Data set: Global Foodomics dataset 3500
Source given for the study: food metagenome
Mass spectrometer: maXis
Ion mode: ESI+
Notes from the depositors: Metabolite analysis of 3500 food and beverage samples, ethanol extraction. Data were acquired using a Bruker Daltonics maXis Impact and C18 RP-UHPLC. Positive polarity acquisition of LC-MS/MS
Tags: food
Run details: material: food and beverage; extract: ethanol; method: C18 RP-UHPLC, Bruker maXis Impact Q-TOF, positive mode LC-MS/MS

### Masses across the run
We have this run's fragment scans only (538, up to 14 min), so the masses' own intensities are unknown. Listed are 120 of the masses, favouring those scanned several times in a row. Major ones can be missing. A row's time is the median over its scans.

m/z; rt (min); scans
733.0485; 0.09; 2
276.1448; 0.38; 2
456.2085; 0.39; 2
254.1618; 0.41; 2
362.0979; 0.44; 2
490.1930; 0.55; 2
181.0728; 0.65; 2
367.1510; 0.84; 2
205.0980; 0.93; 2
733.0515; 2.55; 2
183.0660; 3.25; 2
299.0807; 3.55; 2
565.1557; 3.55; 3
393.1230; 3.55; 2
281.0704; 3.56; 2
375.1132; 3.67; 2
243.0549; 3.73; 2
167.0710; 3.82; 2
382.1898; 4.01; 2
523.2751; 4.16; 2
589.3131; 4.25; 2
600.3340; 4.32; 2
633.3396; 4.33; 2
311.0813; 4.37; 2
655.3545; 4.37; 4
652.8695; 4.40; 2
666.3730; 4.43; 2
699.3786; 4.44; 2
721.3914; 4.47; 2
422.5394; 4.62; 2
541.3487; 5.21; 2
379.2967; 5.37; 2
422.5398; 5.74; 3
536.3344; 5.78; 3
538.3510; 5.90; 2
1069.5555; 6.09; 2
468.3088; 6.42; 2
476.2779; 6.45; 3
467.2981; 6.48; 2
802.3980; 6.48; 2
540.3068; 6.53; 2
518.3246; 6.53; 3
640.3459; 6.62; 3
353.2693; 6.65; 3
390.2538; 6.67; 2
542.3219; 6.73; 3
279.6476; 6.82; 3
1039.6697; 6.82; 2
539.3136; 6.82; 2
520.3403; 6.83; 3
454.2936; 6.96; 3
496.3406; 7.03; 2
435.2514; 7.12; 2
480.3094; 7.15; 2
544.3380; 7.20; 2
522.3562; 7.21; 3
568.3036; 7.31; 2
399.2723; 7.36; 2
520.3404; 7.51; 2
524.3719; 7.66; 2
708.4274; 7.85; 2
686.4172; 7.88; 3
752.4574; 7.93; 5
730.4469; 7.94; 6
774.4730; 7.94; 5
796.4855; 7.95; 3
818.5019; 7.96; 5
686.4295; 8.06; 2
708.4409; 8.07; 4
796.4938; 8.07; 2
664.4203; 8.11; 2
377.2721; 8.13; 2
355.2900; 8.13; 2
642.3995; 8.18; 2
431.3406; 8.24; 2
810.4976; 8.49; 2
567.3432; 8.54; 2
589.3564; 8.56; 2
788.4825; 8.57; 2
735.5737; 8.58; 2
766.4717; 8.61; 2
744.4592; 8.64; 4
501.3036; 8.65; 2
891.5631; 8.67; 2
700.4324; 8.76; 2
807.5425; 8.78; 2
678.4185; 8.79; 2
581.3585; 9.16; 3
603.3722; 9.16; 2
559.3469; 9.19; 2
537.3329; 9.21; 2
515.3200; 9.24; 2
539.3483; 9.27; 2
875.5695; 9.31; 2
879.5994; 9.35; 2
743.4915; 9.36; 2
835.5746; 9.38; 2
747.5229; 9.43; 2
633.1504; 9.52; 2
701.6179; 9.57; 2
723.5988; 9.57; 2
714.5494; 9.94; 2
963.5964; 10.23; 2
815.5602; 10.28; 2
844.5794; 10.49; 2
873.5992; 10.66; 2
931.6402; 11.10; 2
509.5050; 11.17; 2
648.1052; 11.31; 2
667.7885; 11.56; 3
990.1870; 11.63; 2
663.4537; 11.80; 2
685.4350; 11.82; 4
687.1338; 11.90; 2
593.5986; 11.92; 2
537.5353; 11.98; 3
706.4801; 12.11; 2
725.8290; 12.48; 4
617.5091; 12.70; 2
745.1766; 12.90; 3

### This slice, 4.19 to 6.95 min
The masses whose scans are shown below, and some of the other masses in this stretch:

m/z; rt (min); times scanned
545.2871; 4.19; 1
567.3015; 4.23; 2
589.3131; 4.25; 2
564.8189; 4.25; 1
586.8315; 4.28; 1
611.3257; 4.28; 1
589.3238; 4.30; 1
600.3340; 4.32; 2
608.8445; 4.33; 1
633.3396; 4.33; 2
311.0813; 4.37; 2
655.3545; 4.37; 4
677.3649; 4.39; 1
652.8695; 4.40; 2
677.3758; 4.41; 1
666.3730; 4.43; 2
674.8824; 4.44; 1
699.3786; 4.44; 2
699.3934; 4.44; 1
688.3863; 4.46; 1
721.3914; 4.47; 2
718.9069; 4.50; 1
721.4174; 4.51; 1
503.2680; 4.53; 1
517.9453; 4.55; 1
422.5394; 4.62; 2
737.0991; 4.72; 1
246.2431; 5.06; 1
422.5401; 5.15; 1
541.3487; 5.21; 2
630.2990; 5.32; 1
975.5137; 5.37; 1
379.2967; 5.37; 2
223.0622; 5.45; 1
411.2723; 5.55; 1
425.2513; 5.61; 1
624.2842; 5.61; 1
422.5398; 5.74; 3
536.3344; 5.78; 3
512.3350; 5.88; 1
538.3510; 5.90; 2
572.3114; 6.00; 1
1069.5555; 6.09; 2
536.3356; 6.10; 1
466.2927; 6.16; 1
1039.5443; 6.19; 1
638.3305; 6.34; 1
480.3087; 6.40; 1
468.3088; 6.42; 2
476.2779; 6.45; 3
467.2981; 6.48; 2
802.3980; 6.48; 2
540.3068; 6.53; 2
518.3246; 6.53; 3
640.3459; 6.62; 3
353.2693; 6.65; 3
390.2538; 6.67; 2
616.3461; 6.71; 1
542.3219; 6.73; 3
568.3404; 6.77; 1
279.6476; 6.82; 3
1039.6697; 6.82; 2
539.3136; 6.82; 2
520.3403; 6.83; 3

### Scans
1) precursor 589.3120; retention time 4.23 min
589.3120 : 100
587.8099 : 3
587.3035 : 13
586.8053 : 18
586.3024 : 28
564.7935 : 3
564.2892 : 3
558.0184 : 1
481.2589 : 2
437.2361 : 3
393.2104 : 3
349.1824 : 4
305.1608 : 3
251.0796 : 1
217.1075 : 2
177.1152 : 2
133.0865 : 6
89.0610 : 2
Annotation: Fragments with one fitting formula: 133.0865 C6H13O3+, 89.0610 C4H9O2+. Often a marker: 133.0865 (polyethylene glycol unit); isomers are possible.

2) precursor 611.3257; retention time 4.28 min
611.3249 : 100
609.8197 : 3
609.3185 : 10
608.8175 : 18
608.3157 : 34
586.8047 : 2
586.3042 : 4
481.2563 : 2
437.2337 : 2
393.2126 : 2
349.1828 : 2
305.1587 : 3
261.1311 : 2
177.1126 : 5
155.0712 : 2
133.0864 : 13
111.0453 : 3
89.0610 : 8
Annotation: Fragments with one fitting formula: 155.0712 C8H11O3+, 111.0453 C6H7O2+, 89.0610 C4H9O2+. Often a marker: 89.0610 (polyethylene glycol unit); isomers are possible.

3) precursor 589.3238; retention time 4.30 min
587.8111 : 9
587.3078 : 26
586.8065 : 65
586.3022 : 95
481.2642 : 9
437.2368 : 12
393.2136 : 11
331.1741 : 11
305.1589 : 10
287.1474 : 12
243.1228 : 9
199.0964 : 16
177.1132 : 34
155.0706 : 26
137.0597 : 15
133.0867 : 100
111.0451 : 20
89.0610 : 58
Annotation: Fragments with one fitting formula: 133.0867 C6H13O3+, 111.0451 C6H7O2+. Often a marker: 133.0867 (polyethylene glycol unit); isomers are possible.

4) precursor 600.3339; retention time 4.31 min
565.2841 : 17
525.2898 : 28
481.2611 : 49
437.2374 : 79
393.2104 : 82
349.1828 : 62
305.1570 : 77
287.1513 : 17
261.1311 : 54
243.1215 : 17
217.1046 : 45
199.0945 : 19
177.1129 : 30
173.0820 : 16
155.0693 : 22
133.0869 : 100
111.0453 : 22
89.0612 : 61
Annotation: Fragments with one fitting formula: 133.0869 C6H13O3+, 111.0453 C6H7O2+. Often a marker: 133.0869 (polyethylene glycol unit); isomers are possible.

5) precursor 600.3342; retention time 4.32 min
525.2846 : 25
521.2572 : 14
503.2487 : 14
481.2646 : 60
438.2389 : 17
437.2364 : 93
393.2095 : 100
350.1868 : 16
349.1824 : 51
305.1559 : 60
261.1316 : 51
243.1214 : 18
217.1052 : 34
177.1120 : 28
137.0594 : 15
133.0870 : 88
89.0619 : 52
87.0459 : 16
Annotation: Fragments with one fitting formula: 133.0870 C6H13O3+. Often a marker: 133.0870 (polyethylene glycol unit); isomers are possible.

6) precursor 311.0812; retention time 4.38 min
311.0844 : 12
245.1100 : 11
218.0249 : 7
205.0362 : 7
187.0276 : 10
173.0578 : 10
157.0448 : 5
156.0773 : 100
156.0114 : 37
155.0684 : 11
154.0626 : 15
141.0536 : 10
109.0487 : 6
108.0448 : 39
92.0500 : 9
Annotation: [M+H]+ of C12H14N4O4S, probably Sulfadimethoxine, COc1cc(NS(=O)(=O)c2ccc(N)cc2)nc(OC)n1. Confidence 0.77. Class: Benzene and substituted derivatives.
Peaks: 92.0500: C6H6N+ (*c1ccc(N)cc1); 108.0448: C6H6NO+; 141.0536: C5H7N3O2+•; 154.0626: C6H8N3O2+ (*Nc1cc(OC)nc(OC)n1); 156.0114: C6H6NO2S+ (*S(=O)(=O)c1ccc(N)cc1); 156.0773: C6H10N3O2+ (*Nc1cc(OC)nc(OC)n1); 157.0448: C6H9N2OS+; 205.0362: C8H5N4O3+; 218.0249: C6H8N3O4S+ (*S(=O)(=O)Nc1cc(OC)nc(OC)n1); 311.0844: C12H15N4O4S+ (precursor)
Ranked candidates for C12H14N4O4S [M+H]+: 0.77 Sulfadimethoxine, COc1cc(NS(=O)(=O)c2ccc(N)cc2)nc(OC)n1; 0.09 sulphamoprine, COc1cc(OC)nc(NS(=O)(=O)c2ccc(N)cc2)n1; 0.05 Sulfadoxine, COc1ncnc(NS(=O)(=O)c2ccc(N)cc2)c1OC; 0.09 not listed

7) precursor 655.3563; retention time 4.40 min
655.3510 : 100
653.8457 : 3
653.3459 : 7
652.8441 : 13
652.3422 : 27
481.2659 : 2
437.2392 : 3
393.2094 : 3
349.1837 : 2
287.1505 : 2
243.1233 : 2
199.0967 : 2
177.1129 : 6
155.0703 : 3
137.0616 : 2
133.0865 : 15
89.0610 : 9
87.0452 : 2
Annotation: Fragments with one fitting formula: 133.0865 C6H13O3+, 87.0452 C4H7O2+. Often a marker: 133.0865 (polyethylene glycol unit); isomers are possible.

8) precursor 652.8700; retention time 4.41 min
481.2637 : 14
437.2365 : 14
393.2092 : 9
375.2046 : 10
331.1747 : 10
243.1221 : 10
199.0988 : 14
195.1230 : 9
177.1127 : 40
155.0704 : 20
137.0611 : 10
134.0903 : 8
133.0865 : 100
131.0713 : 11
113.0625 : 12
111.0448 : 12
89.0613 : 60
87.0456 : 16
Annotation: Fragments with one fitting formula: 137.0611 C8H9O2+, 133.0865 C6H13O3+, 131.0713 C6H11O3+, 111.0448 C6H7O2+. Often a marker: 133.0865 (polyethylene glycol unit); isomers are possible.

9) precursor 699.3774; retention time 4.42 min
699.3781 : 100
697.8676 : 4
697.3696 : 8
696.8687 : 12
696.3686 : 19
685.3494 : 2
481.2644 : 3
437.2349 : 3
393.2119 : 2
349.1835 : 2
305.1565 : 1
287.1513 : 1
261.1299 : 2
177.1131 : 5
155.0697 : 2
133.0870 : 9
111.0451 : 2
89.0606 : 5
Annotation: Fragments with one fitting formula: 133.0870 C6H13O3+, 111.0451 C6H7O2+, 89.0606 C4H9O2+. Often a marker: 133.0870 (polyethylene glycol unit), 89.0606 (polyethylene glycol unit); isomers are possible.

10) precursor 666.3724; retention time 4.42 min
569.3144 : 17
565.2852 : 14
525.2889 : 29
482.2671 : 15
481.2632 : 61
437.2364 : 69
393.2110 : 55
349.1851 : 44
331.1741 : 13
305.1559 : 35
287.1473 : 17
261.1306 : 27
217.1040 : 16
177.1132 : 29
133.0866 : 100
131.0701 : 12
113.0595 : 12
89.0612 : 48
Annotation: Fragments with one fitting formula: 133.0866 C6H13O3+. Often a marker: 133.0866 (polyethylene glycol unit); isomers are possible.

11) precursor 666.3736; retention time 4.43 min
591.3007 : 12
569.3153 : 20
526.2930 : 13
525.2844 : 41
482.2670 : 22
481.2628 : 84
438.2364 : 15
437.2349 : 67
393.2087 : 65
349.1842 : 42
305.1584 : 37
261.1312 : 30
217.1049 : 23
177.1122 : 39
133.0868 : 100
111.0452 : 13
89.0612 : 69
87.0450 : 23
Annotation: Fragments with one fitting formula: 133.0868 C6H13O3+, 111.0452 C6H7O2+, 87.0450 C4H7O2+. Often a marker: 133.0868 (polyethylene glycol unit); isomers are possible.

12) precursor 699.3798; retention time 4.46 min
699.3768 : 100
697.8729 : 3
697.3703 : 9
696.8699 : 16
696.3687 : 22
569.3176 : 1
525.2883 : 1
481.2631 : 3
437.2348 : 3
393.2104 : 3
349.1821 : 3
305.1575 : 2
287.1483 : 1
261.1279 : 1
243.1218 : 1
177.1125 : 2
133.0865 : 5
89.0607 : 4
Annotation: Fragments with one fitting formula: 133.0865 C6H13O3+, 89.0607 C4H9O2+. Often a marker: 133.0865 (polyethylene glycol unit), 89.0607 (polyethylene glycol unit); isomers are possible.

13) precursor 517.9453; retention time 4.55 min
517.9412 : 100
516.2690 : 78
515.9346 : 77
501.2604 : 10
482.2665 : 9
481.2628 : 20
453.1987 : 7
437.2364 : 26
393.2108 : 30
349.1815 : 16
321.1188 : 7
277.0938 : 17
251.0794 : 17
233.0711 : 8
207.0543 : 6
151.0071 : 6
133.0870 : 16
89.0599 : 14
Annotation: Fragments with one fitting formula: 133.0870 C6H13O3+, 89.0599 C4H9O2+. Often a marker: 133.0870 (polyethylene glycol unit), 89.0599 (polyethylene glycol unit); isomers are possible.

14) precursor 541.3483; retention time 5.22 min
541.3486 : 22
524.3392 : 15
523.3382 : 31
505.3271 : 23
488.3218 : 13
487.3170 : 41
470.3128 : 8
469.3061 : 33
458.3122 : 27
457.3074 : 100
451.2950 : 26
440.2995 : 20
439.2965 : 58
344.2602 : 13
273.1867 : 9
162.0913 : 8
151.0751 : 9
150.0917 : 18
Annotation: Ion C28H49N2O8+, likely [M+H]+ of C28H48N2O8; structure open. Confidence 0.75.
Peaks: 150.0917: C9H12NO+; 162.0913: C10H12NO+; 273.1867: C18H25O2+; 344.2602: C22H34NO2+; 439.2965: C27H39N2O3+; 451.2950: C25H41NO6+•; 457.3074: C27H41N2O4+; 469.3061: C25H43NO7+•; 470.3128: C25H44NO7+ (C3H5NO lost); 487.3170: C25H45NO8+•; 523.3382: C28H47N2O7+ (H2O lost); 541.3486: C28H49N2O8+ (precursor)

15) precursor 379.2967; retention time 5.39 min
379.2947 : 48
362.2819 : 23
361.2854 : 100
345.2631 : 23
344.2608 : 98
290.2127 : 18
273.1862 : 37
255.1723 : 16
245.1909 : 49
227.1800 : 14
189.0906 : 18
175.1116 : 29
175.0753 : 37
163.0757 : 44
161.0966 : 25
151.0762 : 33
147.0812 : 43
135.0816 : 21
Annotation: Best ion formula, uncertain: C22H39N2O3+. Confidence 0.54.
Peaks: 135.0816: C9H11O+; 147.0812: C10H11O+; 151.0762: C9H11O2+; 161.0966: C11H13O+; 163.0757: C10H11O2+; 245.1909: C17H25O+; 255.1723: C13H23N2O3+; 290.2127: C18H28NO2+ (C4H11NO lost); 344.2608: C22H34NO2+ (H2O + NH3 lost); 361.2854: C22H37N2O2+ (H2O lost); 379.2947: C22H39N2O3+ (precursor)

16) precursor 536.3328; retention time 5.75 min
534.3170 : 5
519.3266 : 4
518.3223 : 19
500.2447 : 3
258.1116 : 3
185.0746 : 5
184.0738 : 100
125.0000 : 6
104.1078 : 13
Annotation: Ion C26H51NO8P+, likely [M+H]+ of C26H50NO8P; structure open. Confidence 0.79. Class: Glycerophospholipids.
Peaks: 104.1078: C5H14NO+; 125.0000: C2H6O4P+; 184.0738: C5H15NO4P+

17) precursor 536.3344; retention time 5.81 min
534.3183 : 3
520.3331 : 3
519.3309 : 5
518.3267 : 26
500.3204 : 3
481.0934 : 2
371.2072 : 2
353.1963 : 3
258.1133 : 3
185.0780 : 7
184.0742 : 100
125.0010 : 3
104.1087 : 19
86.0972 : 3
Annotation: Ion C26H51NO8P+, likely [M+H]+ of C26H50NO8P; structure open. Confidence 0.80. Class: Glycerophospholipids.
Peaks: 184.0742: C5H15NO4P+; 518.3267: C26H49NO7P+ (H2O lost)

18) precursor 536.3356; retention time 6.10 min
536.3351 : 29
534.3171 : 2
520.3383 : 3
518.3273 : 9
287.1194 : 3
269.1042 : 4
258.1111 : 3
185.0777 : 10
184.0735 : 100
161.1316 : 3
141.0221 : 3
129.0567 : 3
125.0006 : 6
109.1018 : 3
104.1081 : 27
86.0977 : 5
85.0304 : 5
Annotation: Probably PC 18:1, C26H50NO8P, as [M+H]+. Confidence 0.87.
Peaks: 86.0977: C5H12N+; 104.1081: C5H14NO+; 125.0006: C2H6O4P+; 184.0735: C5H15NO4P+; 518.3273: C26H49NO7P+ (H2O lost); 536.3351: C26H51NO8P+ (precursor)

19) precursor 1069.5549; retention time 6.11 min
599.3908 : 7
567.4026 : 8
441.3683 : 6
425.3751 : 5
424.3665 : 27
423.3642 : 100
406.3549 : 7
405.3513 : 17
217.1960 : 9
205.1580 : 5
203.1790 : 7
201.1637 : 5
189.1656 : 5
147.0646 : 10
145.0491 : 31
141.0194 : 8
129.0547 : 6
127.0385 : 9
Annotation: [M+H]+ of C54H84O21; probably Soyasaponin bg, CC1=C(O)C(=O)CC(OC2CC(C)(C)CC3C4=CCC5C6(C)CCC(OC7OC(C(=O)O)C(O)C(O)C7OC7OC(CO)C(O)C(O)C7OC7OC(C)C(O)C(O)C7O)C(C)(CO)C6CCC5(C)C4(C)CCC23C)O1 or a near isomer. This scan alone may not settle the call. Confidence 0.79.
Peaks: 129.0547: C6H9O3+; 141.0194: C6H5O4+; 189.1656: C14H21+; 217.1960: C16H25+; 423.3642: C30H47O+

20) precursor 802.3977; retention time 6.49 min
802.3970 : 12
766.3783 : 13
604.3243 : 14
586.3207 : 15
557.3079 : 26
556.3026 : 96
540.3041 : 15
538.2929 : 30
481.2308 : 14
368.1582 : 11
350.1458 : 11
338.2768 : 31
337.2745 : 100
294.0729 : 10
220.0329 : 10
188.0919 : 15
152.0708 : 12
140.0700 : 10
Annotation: Losses from the precursor: 2 H2O to 766.3783.

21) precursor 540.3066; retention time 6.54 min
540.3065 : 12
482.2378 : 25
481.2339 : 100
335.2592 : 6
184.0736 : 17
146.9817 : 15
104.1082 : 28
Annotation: Ion C26H48NNaO7P+, likely [M+Na]+ of C26H48NO7P; structure open. Confidence 0.97. Class: Glycerophospholipids.
Peaks: 104.1082: C5H14NO+; 146.9817: C2H5NaO4P+; 335.2592: C21H35O3+; 481.2339: C23H39NaO7P+ (C3H9N lost); 540.3065: C26H48NNaO7P+ (precursor)

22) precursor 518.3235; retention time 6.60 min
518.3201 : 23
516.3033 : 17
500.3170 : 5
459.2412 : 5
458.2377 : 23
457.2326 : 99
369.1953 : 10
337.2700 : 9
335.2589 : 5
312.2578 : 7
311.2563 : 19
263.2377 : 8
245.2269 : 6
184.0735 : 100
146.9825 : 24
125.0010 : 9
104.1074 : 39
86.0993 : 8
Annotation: Elutes with scan 21, and the two masses fit one molecule, C26H48NO7P, as [M+Na]+ there and [M+H]+ here. The ion is then C26H49NO7P+.

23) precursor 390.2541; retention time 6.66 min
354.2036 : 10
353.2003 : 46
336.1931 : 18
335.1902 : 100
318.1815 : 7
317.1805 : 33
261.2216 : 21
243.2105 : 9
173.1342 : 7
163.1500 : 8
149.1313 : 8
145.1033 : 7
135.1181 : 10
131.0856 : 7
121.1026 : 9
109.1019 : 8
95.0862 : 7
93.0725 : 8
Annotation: Fragments with one fitting formula: 173.1342 C13H17+, 135.1181 C10H15+, 131.0856 C10H11+, 121.1026 C9H13+, 109.1019 C8H13+, 95.0862 C7H11+.

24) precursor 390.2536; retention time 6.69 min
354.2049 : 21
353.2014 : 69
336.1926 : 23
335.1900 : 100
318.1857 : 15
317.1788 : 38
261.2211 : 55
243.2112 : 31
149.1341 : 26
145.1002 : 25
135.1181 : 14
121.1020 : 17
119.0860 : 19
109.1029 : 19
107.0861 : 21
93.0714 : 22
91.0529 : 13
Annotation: Fragments with one fitting formula: 135.1181 C10H15+, 121.1020 C9H13+, 119.0860 C9H11+, 107.0861 C8H11+.

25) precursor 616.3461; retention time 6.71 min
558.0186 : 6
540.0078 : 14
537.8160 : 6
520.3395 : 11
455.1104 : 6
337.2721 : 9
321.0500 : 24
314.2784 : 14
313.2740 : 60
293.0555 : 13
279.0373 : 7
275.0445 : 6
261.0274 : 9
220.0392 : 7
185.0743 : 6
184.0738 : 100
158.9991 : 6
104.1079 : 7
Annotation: Ion C27H55NO12P+, likely [M+H]+ of C27H54NO12P; structure open. Confidence 0.84. Class: Glycerophospholipids. This scan alone may not settle the call.
Peaks: 104.1079: C5H14NO+; 184.0738: C5H15NO4P+; 220.0392: C7H11NO5P+; 313.2740: C19H37O3+
Ranked candidates for C27H54NO12P [M+H]+: 0.18 CCCCCCCCCCCCCCCC(=O)OCC(O)COP(=O)(O)OCCNCC1(O)OCC(O)C(O)C1O; 0.08 CCCCCCCCCCCCCCCC(=O)OC(CO)COP(=O)(O)OCCNCC1(O)OCC(O)C(O)C1O; 0.74 not listed

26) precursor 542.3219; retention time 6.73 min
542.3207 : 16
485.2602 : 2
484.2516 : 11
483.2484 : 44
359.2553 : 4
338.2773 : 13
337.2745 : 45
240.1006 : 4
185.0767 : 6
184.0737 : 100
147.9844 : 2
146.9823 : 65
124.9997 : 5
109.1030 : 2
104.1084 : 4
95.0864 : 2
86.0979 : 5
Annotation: Best ion formula, uncertain: C26H50NNaO7P+. Confidence 0.87. Class: Glycerophospholipids.
Peaks: 86.0979: C5H12N+; 104.1084: C5H14NO+; 146.9823: C2H5NaO4P+

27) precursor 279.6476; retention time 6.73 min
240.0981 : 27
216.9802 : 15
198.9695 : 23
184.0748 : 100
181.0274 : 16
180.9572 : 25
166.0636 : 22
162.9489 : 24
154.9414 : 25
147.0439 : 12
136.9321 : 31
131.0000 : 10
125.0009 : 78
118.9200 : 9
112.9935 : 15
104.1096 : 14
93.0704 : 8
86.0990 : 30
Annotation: Reads as inorganic or metal-containing ion. This scan alone may not settle the call. Confidence 0.75.

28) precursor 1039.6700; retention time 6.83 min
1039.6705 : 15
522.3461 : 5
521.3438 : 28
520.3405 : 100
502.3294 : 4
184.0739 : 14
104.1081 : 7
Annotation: Best ion formula, uncertain: C52H101N2O14P2+. This scan alone may not settle the call. Much of the strong signal is not assigned to this ion.

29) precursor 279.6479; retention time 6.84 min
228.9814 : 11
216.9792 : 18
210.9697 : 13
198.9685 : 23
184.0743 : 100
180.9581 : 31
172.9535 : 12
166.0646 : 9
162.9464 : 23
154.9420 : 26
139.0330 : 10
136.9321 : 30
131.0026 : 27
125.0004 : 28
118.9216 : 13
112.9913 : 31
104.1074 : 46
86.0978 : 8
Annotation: Reads as inorganic or metal-containing ion. This scan alone may not settle the call. Confidence 0.68.

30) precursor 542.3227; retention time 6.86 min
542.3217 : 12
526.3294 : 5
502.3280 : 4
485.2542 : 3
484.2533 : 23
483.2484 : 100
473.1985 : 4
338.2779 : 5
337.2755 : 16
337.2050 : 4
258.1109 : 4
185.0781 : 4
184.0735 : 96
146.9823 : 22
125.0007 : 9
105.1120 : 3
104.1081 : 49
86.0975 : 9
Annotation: The ion is C26H50NNaO7P+. Confidence 0.97. Class: Glycerophospholipids.
Peaks: 86.0975: C5H12N+; 104.1081: C5H14NO+; 146.9823: C2H5NaO4P+; 337.2755: C21H37O3+

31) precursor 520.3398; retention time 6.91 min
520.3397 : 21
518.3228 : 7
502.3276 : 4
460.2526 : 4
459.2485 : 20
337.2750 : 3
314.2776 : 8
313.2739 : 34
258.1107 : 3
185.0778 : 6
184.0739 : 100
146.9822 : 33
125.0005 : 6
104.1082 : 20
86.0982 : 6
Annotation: A weak lead: LPC 18:2, C26H50NO7P, [M+H]+. Confidence 0.54.
Peaks: 104.1082: C5H14NO+; 125.0005: C2H6O4P+; 184.0739: C5H15NO4P+; 520.3397: C26H51NO7P+ (precursor)

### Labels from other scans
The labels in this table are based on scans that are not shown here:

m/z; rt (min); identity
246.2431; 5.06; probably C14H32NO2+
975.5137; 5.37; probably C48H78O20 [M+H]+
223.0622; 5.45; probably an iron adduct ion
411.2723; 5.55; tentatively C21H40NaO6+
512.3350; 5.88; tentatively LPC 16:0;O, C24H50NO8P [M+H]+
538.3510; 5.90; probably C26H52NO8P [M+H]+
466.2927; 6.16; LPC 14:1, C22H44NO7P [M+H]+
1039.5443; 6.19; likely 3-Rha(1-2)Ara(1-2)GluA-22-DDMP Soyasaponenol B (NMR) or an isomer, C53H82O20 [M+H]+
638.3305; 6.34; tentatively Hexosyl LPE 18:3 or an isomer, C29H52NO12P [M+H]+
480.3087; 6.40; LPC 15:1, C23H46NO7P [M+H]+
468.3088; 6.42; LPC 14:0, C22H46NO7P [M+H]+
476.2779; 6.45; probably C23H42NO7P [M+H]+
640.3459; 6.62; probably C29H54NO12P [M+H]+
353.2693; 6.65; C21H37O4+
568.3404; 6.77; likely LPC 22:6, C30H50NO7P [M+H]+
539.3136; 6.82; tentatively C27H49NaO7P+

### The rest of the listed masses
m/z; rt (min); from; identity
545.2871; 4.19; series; likely an ethoxylated polymer, one of a series 44.026 Da apart in neutral mass
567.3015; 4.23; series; likely an ethoxylated polymer, one of a series 44.026 Da apart in neutral mass
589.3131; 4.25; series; likely an ethoxylated polymer, one of a series 44.026 Da apart in neutral mass
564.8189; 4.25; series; likely an ethoxylated polymer, one of a series 44.026 Da apart in neutral mass
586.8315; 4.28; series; likely an ethoxylated polymer, one of a series 44.026 Da apart in neutral mass
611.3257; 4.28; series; likely an ethoxylated polymer, one of a series 44.026 Da apart in neutral mass
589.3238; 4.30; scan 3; not assigned
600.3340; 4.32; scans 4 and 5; not assigned
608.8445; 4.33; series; likely an ethoxylated polymer, one of a series 44.026 Da apart in neutral mass
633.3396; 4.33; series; likely an ethoxylated polymer, one of a series 44.026 Da apart in neutral mass
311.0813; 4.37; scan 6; likely Sulfadimethoxine, C12H14N4O4S [M+H]+, often an added standard
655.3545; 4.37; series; likely an ethoxylated polymer, one of a series 44.026 Da apart in neutral mass
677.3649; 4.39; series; likely an ethoxylated polymer, one of a series 44.026 Da apart in neutral mass
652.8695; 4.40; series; likely an ethoxylated polymer, one of a series 44.026 Da apart in neutral mass
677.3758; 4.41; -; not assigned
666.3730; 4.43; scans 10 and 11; not assigned
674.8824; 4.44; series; likely an ethoxylated polymer, one of a series 44.026 Da apart in neutral mass
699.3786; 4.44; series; likely an ethoxylated polymer, one of a series 44.026 Da apart in neutral mass
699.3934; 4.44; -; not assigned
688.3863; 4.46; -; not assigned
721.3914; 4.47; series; likely an ethoxylated polymer, one of a series 44.026 Da apart in neutral mass
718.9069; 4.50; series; likely an ethoxylated polymer, one of a series 44.026 Da apart in neutral mass
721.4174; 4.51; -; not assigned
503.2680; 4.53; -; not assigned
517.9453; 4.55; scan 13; not assigned
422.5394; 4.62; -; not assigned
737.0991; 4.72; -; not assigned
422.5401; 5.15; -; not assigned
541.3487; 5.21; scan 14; probably C28H48N2O8 [M+H]+
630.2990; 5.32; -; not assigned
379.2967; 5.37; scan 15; tentatively C22H39N2O3+
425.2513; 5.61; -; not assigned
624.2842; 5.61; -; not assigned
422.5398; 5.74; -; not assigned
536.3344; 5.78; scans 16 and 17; probably C26H50NO8P [M+H]+
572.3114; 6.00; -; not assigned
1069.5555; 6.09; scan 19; likely Soyasaponin bg or an isomer, C54H84O21 [M+H]+
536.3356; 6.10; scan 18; likely PC 18:1, C26H50NO8P [M+H]+
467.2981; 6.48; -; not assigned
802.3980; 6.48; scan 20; not assigned
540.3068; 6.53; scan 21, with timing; probably [M+Na]+ of the molecule that gives 518.3246 (C26H48NO7P)
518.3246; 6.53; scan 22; probably C26H48NO7P [M+H]+
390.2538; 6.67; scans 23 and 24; not assigned
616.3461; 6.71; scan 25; probably C27H54NO12P [M+H]+
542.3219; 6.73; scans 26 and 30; tentatively C26H50NNaO7P+
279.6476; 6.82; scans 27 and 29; probably an inorganic or metal-containing ion
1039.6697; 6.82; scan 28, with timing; probably [2M+H]+ of the molecule that gives 520.3403 (tentatively LPC 18:2)
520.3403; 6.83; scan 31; tentatively LPC 18:2, C26H50NO7P [M+H]+

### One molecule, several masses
- At 6.53 min, 2 masses probably come from one molecule, C26H48NO7P: 518.3246 [M+H]+ and 540.3068 [M+Na]+.
- At 6.83 min, 2 masses probably come from one molecule, tentatively LPC 18:2 (C26H50NO7P): 520.3403 [M+H]+ and 1039.6697 [2M+H]+.